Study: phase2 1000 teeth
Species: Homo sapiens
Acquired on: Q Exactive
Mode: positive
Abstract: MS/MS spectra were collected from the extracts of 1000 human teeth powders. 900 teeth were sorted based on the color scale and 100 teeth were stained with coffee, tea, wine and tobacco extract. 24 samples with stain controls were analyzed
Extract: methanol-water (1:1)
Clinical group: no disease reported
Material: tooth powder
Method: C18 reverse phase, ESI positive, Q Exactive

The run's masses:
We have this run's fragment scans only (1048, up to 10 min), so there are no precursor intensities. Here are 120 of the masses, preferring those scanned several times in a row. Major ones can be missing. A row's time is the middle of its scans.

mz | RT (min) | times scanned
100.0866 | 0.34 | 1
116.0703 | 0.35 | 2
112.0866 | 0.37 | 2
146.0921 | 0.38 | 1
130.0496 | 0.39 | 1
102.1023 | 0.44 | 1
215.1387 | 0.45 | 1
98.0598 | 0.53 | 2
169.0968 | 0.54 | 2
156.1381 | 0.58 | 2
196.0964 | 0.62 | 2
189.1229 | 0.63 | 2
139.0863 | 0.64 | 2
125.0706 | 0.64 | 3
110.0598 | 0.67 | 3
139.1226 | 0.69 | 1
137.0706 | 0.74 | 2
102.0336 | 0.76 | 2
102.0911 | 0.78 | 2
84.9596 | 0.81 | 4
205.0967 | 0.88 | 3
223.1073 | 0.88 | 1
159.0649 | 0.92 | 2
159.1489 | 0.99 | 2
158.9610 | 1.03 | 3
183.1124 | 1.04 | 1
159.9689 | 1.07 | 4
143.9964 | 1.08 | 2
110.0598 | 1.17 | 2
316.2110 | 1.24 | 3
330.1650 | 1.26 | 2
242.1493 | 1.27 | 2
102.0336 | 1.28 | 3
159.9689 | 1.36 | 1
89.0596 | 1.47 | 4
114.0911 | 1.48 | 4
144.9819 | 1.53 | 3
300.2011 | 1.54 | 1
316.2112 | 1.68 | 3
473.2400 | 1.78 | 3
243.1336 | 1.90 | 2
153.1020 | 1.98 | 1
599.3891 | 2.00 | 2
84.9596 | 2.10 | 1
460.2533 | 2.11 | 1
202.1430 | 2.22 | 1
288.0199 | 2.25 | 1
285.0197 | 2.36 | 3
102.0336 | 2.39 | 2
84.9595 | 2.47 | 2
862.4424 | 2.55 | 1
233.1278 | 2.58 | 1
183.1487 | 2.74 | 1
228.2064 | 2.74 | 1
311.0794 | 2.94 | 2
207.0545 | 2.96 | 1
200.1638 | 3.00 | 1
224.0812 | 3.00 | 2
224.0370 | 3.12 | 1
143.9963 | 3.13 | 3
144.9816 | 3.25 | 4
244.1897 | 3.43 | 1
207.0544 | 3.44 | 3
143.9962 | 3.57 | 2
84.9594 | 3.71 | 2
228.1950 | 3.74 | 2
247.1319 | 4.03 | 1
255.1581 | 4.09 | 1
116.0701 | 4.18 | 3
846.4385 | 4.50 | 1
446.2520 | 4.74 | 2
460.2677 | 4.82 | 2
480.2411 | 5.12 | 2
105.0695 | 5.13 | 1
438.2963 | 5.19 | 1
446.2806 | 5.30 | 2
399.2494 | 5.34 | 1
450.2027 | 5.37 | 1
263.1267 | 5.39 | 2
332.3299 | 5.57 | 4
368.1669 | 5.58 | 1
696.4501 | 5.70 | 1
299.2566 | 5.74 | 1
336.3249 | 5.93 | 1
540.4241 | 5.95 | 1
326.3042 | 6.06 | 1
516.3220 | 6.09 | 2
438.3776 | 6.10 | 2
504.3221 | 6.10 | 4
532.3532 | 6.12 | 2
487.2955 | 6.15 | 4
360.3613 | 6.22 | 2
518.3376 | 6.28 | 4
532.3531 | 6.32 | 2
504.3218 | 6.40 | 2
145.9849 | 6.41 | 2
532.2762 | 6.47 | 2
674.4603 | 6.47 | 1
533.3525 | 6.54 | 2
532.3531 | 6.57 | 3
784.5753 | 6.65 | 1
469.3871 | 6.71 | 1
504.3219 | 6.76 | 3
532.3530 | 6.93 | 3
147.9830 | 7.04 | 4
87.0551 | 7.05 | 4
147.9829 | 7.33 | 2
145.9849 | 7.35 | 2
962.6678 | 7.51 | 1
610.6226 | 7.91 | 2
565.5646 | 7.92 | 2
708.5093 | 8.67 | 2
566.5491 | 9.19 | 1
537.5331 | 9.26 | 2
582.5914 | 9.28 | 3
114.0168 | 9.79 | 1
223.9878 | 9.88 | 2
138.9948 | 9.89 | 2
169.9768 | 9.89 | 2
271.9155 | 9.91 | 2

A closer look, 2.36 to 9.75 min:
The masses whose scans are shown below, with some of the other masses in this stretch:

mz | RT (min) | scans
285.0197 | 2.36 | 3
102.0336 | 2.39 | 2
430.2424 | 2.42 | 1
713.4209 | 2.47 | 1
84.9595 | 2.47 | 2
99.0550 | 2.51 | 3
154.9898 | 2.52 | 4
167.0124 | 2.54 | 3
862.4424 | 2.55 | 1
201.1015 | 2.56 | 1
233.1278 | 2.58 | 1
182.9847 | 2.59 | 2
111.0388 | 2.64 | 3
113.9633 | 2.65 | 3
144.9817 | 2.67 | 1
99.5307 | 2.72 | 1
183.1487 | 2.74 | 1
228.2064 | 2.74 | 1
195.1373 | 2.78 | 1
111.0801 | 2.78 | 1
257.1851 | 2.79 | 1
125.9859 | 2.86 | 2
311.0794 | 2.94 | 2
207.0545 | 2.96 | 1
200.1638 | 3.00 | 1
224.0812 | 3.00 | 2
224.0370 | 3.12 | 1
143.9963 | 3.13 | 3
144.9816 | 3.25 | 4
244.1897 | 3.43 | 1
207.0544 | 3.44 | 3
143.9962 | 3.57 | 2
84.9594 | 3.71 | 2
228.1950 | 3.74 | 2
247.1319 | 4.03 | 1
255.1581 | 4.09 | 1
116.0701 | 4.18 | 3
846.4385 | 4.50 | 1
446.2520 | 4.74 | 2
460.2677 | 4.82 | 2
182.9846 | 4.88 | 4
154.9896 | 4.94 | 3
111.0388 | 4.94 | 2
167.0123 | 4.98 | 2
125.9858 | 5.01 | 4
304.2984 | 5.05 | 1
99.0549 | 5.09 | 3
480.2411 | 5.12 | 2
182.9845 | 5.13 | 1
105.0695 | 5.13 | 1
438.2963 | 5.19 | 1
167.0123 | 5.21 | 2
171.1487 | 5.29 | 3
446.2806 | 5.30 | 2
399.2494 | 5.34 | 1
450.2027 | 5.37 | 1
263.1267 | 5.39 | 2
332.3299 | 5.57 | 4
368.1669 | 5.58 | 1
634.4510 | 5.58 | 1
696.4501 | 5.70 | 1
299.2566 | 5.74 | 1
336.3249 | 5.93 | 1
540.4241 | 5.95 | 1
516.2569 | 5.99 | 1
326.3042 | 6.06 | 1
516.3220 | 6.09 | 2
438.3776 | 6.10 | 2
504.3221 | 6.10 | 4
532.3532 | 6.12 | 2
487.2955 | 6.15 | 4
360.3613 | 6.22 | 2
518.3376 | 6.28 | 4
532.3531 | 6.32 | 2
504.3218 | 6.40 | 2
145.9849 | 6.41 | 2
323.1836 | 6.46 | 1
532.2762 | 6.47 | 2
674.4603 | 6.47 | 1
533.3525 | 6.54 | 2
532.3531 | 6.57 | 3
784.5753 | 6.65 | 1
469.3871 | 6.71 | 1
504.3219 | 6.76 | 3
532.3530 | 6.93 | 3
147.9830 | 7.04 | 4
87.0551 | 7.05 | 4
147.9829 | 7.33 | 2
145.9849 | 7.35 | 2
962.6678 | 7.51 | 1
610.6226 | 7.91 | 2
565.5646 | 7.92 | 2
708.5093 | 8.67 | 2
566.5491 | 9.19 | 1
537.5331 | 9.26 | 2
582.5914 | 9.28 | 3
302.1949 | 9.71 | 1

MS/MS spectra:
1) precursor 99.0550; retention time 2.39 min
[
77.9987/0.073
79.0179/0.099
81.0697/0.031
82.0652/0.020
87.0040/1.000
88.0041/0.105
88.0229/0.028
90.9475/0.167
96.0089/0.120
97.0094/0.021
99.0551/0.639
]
Composition C4H7N2O+; not identified further. This scan alone may not settle the call. Much of the strong signal is not assigned to this ion.

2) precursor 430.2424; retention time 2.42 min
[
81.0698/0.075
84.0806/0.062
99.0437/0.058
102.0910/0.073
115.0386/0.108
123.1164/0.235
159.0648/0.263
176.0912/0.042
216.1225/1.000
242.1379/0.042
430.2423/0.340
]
Likely COC(=O)CCC(=O)OCCN1C(C)(C)CC(OC(=O)CCC(=O)OC)CC1(C)C (C21H35NO8, [M+H]+). Likely class: Carboxylic acids and derivatives.
Chance of each structure for C21H35NO8 [M+H]+: COC(=O)CCC(=O)OCCN1C(C)(C)CC(OC(=O)CCC(=O)OC)CC1(C)C: 0.78; none of these: 0.22
Peak formulas, by exact mass: 81.0698 C6H9+; 84.0806 C5H10N+ tetrahydropyridinium (piperidine type); 99.0437 C5H7O2+; 102.0910 C5H12NO+; 115.0386 C5H7O3+; 123.1164 C9H15+; 159.0648 C7H11O4+; 176.0912 C7H14NO4+; 216.1225 C10H18NO4+; 242.1379 C12H20NO4+; 430.2423 precursor

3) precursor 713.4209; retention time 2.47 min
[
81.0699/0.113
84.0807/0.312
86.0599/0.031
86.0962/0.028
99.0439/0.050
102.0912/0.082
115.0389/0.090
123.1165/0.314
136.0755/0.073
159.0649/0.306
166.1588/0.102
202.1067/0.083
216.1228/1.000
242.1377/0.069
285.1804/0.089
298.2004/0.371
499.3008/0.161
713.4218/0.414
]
Ion formula probably C36H61N2O12+.
Peak formulas, by exact mass: 81.0699 C6H9+; 84.0807 C5H10N+; 99.0439 C5H7O2+; 102.0912 C5H12NO+; 115.0389 C5H7O3+; 123.1165 C9H15+; 136.0755 C8H10NO+; 159.0649 C7H11O4+; 166.1588 C11H20N+; 202.1067 C9H16NO4+; 216.1228 C10H18NO4+; 242.1377 C12H20NO4+; 285.1804 C14H25N2O4+; 298.2004 C16H28NO4+; 499.3008 C25H43N2O8+; 713.4218 precursor

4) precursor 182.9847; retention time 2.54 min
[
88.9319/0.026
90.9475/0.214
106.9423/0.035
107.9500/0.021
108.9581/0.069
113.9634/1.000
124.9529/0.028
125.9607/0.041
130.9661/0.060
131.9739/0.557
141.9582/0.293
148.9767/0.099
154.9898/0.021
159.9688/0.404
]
Likely inorganic or metal-containing ion.

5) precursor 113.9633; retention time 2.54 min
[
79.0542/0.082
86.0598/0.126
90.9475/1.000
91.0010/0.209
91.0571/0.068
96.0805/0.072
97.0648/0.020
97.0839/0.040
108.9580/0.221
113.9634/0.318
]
Unknown.

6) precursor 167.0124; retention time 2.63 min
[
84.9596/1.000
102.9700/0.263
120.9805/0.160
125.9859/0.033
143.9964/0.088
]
Likely inorganic or metal-containing ion.

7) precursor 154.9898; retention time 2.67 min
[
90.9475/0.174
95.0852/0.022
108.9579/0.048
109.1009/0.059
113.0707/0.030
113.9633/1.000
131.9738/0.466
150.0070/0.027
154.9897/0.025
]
Likely inorganic or metal-containing ion.

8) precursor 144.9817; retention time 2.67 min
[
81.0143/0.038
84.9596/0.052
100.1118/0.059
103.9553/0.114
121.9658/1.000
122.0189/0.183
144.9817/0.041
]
Likely inorganic or metal-containing ion.

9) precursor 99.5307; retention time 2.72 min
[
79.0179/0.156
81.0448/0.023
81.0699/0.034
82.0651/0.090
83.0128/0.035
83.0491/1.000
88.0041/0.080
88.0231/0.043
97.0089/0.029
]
No annotation.

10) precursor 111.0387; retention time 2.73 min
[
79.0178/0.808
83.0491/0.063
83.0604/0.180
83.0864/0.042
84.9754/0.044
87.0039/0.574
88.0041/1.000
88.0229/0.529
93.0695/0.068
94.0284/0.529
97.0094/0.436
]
Unassigned.

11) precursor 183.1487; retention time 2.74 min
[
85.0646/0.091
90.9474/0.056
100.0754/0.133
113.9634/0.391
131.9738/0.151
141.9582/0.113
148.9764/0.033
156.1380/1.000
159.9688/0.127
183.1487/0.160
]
Likely formula C10H18N2O ([M+H]+, ion C10H19N2O+). This scan alone may not settle the call.
Peak formulas, by exact mass: 85.0646 C5H9O+; 100.0754 C5H10NO+; 156.1380 C9H18NO+; 183.1487 precursor

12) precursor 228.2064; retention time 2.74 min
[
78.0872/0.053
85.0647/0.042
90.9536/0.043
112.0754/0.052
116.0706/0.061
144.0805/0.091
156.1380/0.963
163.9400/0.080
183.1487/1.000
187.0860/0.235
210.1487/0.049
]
Ion formula probably C12H26N3O+.
Peak formulas, by exact mass: 85.0647 C5H9O+; 112.0754 C6H10NO+; 156.1380 C9H18NO+; 183.1487 C10H19N2O+

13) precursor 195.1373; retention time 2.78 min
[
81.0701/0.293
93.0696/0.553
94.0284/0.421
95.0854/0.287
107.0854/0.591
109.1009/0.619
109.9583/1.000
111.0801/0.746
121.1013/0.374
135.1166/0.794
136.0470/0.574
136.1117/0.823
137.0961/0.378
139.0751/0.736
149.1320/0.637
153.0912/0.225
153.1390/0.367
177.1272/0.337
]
Likely formula C12H18O2 ([M+H]+, ion C12H19O2+).
Peak formulas, by exact mass: 81.0701 C6H9+; 93.0696 C7H9+; 95.0854 C7H11+; 107.0854 C8H11+; 109.1009 C8H13+; 111.0801 C7H11O+; 121.1013 C9H13+; 135.1166 C10H15+; 137.0961 C9H13O+; 139.0751 C8H11O2+; 149.1320 C11H17+; 153.0912 C9H13O2+; 177.1272 C12H17O+

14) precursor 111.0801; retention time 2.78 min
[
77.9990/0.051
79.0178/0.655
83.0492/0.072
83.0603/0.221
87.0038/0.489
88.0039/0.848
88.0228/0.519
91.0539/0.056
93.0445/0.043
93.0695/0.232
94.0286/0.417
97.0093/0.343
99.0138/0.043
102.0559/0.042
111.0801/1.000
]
Ion formula probably C7H11O+. May be an in-source fragment. Much of the strong signal is not assigned to this ion.

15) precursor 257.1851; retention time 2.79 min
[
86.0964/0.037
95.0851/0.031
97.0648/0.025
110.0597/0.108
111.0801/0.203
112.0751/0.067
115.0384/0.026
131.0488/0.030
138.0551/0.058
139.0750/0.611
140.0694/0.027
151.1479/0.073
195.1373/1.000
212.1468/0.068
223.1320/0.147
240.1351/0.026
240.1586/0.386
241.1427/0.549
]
Likely formula C13H21NO3 ([M+NH4]+, ion C13H25N2O3+).
Peak formulas, by exact mass: 110.0597 C6H8NO+; 111.0801 C7H11O+; 112.0751 C6H10NO+; 138.0551 C7H8NO2+; 139.0750 C8H11O2+; 151.1479 C11H19+; 195.1373 C12H19O2+; 240.1586 C13H22NO3+

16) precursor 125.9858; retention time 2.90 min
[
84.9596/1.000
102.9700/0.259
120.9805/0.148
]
Likely calcium adduct ion: CaC3H4NO2+.

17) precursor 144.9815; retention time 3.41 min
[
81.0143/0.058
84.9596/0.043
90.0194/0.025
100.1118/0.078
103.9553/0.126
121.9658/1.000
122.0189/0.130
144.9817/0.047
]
Likely inorganic or metal-containing ion.

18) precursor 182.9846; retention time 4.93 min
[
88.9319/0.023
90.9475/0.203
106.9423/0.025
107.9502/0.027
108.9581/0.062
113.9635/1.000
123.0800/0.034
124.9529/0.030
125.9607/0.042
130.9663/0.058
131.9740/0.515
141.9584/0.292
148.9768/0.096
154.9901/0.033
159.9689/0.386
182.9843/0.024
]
Likely iron adduct ion: FeC5H7N2O2+.

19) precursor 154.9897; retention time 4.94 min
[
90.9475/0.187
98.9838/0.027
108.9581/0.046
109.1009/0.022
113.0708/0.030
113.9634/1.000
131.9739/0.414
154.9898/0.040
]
Likely inorganic or metal-containing ion.

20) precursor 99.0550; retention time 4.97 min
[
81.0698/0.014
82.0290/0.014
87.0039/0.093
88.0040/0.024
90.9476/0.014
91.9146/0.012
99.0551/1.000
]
Composition C4H7N2O+; not identified further. This scan alone may not settle the call.

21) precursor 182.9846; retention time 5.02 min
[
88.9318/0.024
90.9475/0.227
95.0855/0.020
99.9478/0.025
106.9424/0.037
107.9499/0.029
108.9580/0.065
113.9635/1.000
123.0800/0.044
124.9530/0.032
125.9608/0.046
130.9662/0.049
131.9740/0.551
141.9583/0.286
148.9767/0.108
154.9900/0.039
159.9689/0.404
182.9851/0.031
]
Likely inorganic or metal-containing ion.

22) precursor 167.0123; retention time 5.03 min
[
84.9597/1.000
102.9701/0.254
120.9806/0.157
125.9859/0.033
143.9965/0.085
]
Likely inorganic or metal-containing ion.

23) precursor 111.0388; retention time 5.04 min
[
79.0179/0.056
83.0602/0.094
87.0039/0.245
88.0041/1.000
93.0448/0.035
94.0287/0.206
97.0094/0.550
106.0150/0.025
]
Unassigned.

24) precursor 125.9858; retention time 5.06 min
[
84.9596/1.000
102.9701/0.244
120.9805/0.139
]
Likely calcium adduct ion: CaC3H4NO2+.

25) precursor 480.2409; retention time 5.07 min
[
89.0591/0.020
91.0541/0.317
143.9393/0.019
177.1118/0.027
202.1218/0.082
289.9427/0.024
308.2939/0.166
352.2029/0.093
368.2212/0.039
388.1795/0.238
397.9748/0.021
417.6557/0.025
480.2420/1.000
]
Low-mass fragments fit 91.0541 C7H7+, 89.0591 C4H9O2+. Ranked ion formulas (unconfirmed): C25H38NO6S+, score 0.20.

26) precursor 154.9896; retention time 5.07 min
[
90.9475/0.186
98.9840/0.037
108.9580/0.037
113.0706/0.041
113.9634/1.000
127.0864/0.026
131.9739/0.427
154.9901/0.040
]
Likely inorganic or metal-containing ion.

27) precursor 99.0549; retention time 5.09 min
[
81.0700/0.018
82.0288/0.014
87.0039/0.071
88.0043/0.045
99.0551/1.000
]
Likely formula C4H6N2O ([M+H]+, ion C4H7N2O+).

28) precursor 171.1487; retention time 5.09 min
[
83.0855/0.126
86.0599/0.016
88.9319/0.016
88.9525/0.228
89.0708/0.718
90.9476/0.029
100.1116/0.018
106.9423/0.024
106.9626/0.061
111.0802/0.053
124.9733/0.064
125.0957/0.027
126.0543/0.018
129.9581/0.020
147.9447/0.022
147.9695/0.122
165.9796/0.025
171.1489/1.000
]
Likely formula C9H18N2O ([M+H]+, ion C9H19N2O+).
Peak formulas, by exact mass: 83.0855 C6H11+; 89.0708 C3H9N2O+; 111.0802 C7H11O+; 171.1489 precursor

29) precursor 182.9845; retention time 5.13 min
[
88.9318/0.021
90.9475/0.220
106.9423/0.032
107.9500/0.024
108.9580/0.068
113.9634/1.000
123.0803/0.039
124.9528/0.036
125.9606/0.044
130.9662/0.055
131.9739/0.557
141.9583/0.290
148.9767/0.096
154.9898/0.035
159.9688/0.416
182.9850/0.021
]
Likely iron adduct ion: FeC5H7N2O2+.

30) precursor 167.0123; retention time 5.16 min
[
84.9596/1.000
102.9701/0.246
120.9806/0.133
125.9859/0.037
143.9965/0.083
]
Likely inorganic or metal-containing ion.

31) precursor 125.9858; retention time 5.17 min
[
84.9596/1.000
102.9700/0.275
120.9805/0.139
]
Likely calcium adduct ion: CaC3H4NO2+.

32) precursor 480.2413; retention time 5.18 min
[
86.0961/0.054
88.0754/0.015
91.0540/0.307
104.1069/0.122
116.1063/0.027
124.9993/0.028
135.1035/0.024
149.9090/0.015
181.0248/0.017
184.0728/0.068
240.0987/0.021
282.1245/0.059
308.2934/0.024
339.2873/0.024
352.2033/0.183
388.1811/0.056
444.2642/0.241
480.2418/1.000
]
Mass differences fit HCl to 444.2642. Low-mass fragments fit 104.1069 C5H14NO+, 91.0540 C7H7+, 86.0961 C5H12N+.

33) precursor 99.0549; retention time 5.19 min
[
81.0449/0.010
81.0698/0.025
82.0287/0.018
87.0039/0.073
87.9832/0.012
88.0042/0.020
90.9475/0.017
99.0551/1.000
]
Likely formula C4H6N2O ([M+H]+, ion C4H7N2O+).

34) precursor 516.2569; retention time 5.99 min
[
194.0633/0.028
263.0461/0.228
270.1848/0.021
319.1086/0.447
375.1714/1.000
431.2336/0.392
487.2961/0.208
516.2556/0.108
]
No confident match or formula.

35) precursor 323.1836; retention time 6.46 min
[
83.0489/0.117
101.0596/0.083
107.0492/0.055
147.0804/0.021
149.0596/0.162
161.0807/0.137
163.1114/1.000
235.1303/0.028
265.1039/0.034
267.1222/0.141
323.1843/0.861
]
Ion formula probably C18H27O5+.
Chance of each structure for C18H26O5 [M+H]+: CC(C)(C)c1cc(CCC(=O)OCC2(CO)COC2)ccc1O (in silico): 0.14; none of these: 0.86
Peak formulas, by exact mass: 83.0489 C5H7O+; 101.0596 C5H9O2+; 107.0492 C7H7O+; 149.0596 C9H9O2+; 161.0807 C7H13O4+; 163.1114 C11H15O+; 267.1222 C14H19O5+; 323.1843 precursor

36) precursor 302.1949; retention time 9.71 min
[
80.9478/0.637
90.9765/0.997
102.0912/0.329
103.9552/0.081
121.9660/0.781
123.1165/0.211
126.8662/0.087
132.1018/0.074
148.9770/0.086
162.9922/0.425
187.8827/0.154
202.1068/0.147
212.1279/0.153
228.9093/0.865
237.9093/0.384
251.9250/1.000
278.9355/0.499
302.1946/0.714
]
Low-mass fragments fit 132.1018 C6H14NO2+, 123.1165 C9H15+, 102.0912 C5H12NO+.

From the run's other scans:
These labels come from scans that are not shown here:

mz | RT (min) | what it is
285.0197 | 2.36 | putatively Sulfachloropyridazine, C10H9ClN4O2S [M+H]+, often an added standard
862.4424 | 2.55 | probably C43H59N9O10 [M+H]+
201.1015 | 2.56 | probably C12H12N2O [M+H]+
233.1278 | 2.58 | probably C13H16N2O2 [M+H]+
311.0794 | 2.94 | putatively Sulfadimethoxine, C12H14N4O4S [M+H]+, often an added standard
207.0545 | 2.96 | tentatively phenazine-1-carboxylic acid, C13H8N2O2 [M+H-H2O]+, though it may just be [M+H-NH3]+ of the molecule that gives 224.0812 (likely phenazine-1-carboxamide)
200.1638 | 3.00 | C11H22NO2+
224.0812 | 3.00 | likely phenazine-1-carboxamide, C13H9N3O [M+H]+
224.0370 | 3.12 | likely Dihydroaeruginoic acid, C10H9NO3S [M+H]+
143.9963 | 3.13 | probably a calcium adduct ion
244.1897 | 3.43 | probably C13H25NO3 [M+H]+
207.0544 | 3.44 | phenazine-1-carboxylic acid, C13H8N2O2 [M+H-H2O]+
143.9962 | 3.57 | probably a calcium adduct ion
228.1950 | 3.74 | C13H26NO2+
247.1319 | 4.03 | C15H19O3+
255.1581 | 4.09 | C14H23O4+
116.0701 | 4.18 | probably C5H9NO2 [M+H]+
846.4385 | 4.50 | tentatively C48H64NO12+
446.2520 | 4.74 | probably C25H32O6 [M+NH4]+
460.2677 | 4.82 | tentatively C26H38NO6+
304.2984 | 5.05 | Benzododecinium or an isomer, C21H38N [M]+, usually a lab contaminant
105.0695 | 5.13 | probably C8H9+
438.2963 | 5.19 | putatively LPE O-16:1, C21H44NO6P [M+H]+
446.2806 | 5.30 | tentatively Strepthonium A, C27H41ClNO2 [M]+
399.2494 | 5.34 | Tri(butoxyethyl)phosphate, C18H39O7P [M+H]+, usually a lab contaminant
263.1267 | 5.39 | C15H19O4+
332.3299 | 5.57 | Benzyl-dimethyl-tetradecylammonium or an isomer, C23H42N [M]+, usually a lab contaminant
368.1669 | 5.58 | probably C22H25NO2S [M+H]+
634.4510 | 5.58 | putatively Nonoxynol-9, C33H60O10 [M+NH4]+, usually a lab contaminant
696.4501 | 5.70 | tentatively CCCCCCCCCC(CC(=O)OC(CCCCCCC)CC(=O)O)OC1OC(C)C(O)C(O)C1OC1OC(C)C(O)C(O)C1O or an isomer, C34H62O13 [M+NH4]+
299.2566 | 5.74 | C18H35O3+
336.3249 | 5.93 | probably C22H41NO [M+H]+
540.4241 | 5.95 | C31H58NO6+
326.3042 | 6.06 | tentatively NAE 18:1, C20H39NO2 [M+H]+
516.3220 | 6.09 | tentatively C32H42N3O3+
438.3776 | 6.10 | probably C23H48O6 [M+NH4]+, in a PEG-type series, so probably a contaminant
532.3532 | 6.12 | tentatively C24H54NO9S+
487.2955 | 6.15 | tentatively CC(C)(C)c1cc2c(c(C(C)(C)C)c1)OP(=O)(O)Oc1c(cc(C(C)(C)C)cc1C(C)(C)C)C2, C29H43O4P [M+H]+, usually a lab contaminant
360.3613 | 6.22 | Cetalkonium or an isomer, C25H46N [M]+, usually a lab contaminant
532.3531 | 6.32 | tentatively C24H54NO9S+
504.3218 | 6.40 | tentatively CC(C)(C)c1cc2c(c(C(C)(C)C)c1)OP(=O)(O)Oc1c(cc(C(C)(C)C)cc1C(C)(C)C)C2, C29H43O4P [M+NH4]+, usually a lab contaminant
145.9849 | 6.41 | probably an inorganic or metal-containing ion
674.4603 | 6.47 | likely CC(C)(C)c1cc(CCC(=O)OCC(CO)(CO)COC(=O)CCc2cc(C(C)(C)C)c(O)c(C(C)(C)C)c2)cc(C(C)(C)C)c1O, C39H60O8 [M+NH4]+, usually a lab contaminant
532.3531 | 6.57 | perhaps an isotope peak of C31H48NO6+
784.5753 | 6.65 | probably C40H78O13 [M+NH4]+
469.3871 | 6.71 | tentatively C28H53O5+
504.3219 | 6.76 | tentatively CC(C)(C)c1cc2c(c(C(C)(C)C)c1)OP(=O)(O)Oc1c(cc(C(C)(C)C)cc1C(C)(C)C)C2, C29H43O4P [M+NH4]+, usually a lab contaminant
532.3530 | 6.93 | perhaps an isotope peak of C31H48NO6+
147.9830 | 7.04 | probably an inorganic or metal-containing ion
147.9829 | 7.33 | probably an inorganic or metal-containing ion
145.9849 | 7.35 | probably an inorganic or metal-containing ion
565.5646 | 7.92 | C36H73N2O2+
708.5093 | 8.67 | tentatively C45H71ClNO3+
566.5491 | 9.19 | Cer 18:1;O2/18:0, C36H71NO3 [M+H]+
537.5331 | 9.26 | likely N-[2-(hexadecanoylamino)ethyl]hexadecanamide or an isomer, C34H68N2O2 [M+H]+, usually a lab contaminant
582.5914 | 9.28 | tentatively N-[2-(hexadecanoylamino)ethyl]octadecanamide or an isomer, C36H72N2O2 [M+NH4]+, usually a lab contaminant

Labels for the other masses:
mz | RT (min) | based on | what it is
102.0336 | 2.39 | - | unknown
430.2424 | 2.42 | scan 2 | likely COC(=O)CCC(=O)OCCN1C(C)(C)CC(OC(=O)CCC(=O)OC)CC1(C)C, C21H35NO8 [M+H]+, usually a lab contaminant
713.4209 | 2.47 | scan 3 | tentatively C36H61N2O12+
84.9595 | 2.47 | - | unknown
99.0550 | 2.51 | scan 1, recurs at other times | probably C4H7N2O+ (the spectrum may be mixed) (perhaps background, or a peak's tail)
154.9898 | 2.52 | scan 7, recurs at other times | probably an inorganic or metal-containing ion (perhaps background, or a peak's tail)
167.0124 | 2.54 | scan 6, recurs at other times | probably an inorganic or metal-containing ion (perhaps background, or a peak's tail)
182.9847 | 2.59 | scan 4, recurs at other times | probably an inorganic or metal-containing ion (perhaps background, or a peak's tail)
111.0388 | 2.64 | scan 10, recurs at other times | unknown (perhaps background, or a peak's tail)
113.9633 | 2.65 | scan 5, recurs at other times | unknown (perhaps background, or a peak's tail)
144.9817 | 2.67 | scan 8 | probably an inorganic or metal-containing ion
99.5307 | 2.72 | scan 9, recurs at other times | unknown (perhaps background, or a peak's tail)
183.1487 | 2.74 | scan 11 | probably C10H18N2O [M+H]+
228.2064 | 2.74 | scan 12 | tentatively C12H26N3O+
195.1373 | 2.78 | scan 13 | probably C12H18O2 [M+H]+
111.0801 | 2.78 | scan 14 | tentatively C7H11O+ (the spectrum may be mixed)
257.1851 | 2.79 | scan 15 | probably C13H21NO3 [M+NH4]+
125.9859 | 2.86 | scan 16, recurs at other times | probably a calcium adduct ion (perhaps background, or a peak's tail)
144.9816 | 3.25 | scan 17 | probably an inorganic or metal-containing ion
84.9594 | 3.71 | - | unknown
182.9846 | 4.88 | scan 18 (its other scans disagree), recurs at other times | probably an iron adduct ion (perhaps background, or a peak's tail)
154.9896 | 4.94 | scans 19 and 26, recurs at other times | probably an inorganic or metal-containing ion (perhaps background, or a peak's tail)
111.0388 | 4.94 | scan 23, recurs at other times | unknown (perhaps background, or a peak's tail)
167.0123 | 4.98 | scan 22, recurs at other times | probably an inorganic or metal-containing ion (perhaps background, or a peak's tail)
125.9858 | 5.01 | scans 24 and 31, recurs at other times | probably a calcium adduct ion (perhaps background, or a peak's tail)
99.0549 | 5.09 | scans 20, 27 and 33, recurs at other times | probably C4H6N2O [M+H]+ (perhaps background, or a peak's tail)
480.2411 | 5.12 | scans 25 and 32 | unknown
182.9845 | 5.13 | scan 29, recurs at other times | probably an iron adduct ion (perhaps background, or a peak's tail)
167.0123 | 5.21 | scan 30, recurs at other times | probably an inorganic or metal-containing ion (perhaps background, or a peak's tail)
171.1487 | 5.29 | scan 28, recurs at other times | probably C9H18N2O [M+H]+ (perhaps background, or a peak's tail)
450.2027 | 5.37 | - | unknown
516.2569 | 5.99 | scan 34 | unknown
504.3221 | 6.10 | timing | probably [M+NH4]+ of the molecule that gives 487.2955 (C29H43O4P), usually a lab contaminant
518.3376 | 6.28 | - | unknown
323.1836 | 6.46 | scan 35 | tentatively C18H27O5+
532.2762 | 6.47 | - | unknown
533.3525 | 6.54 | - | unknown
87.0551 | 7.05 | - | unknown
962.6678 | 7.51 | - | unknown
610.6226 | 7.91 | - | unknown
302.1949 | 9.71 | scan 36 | unknown

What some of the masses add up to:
- At 6.15 min, 2 masses probably come from one molecule, tentatively CC(C)(C)c1cc2c(c(C(C)(C)C)c1)OP(=O)(O)Oc1c(cc(C(C)(C)C)cc1C(C)(C)C)C2 (C29H43O4P), usually a lab contaminant: 487.2955 [M+H]+ and 504.3221 [M+NH4]+.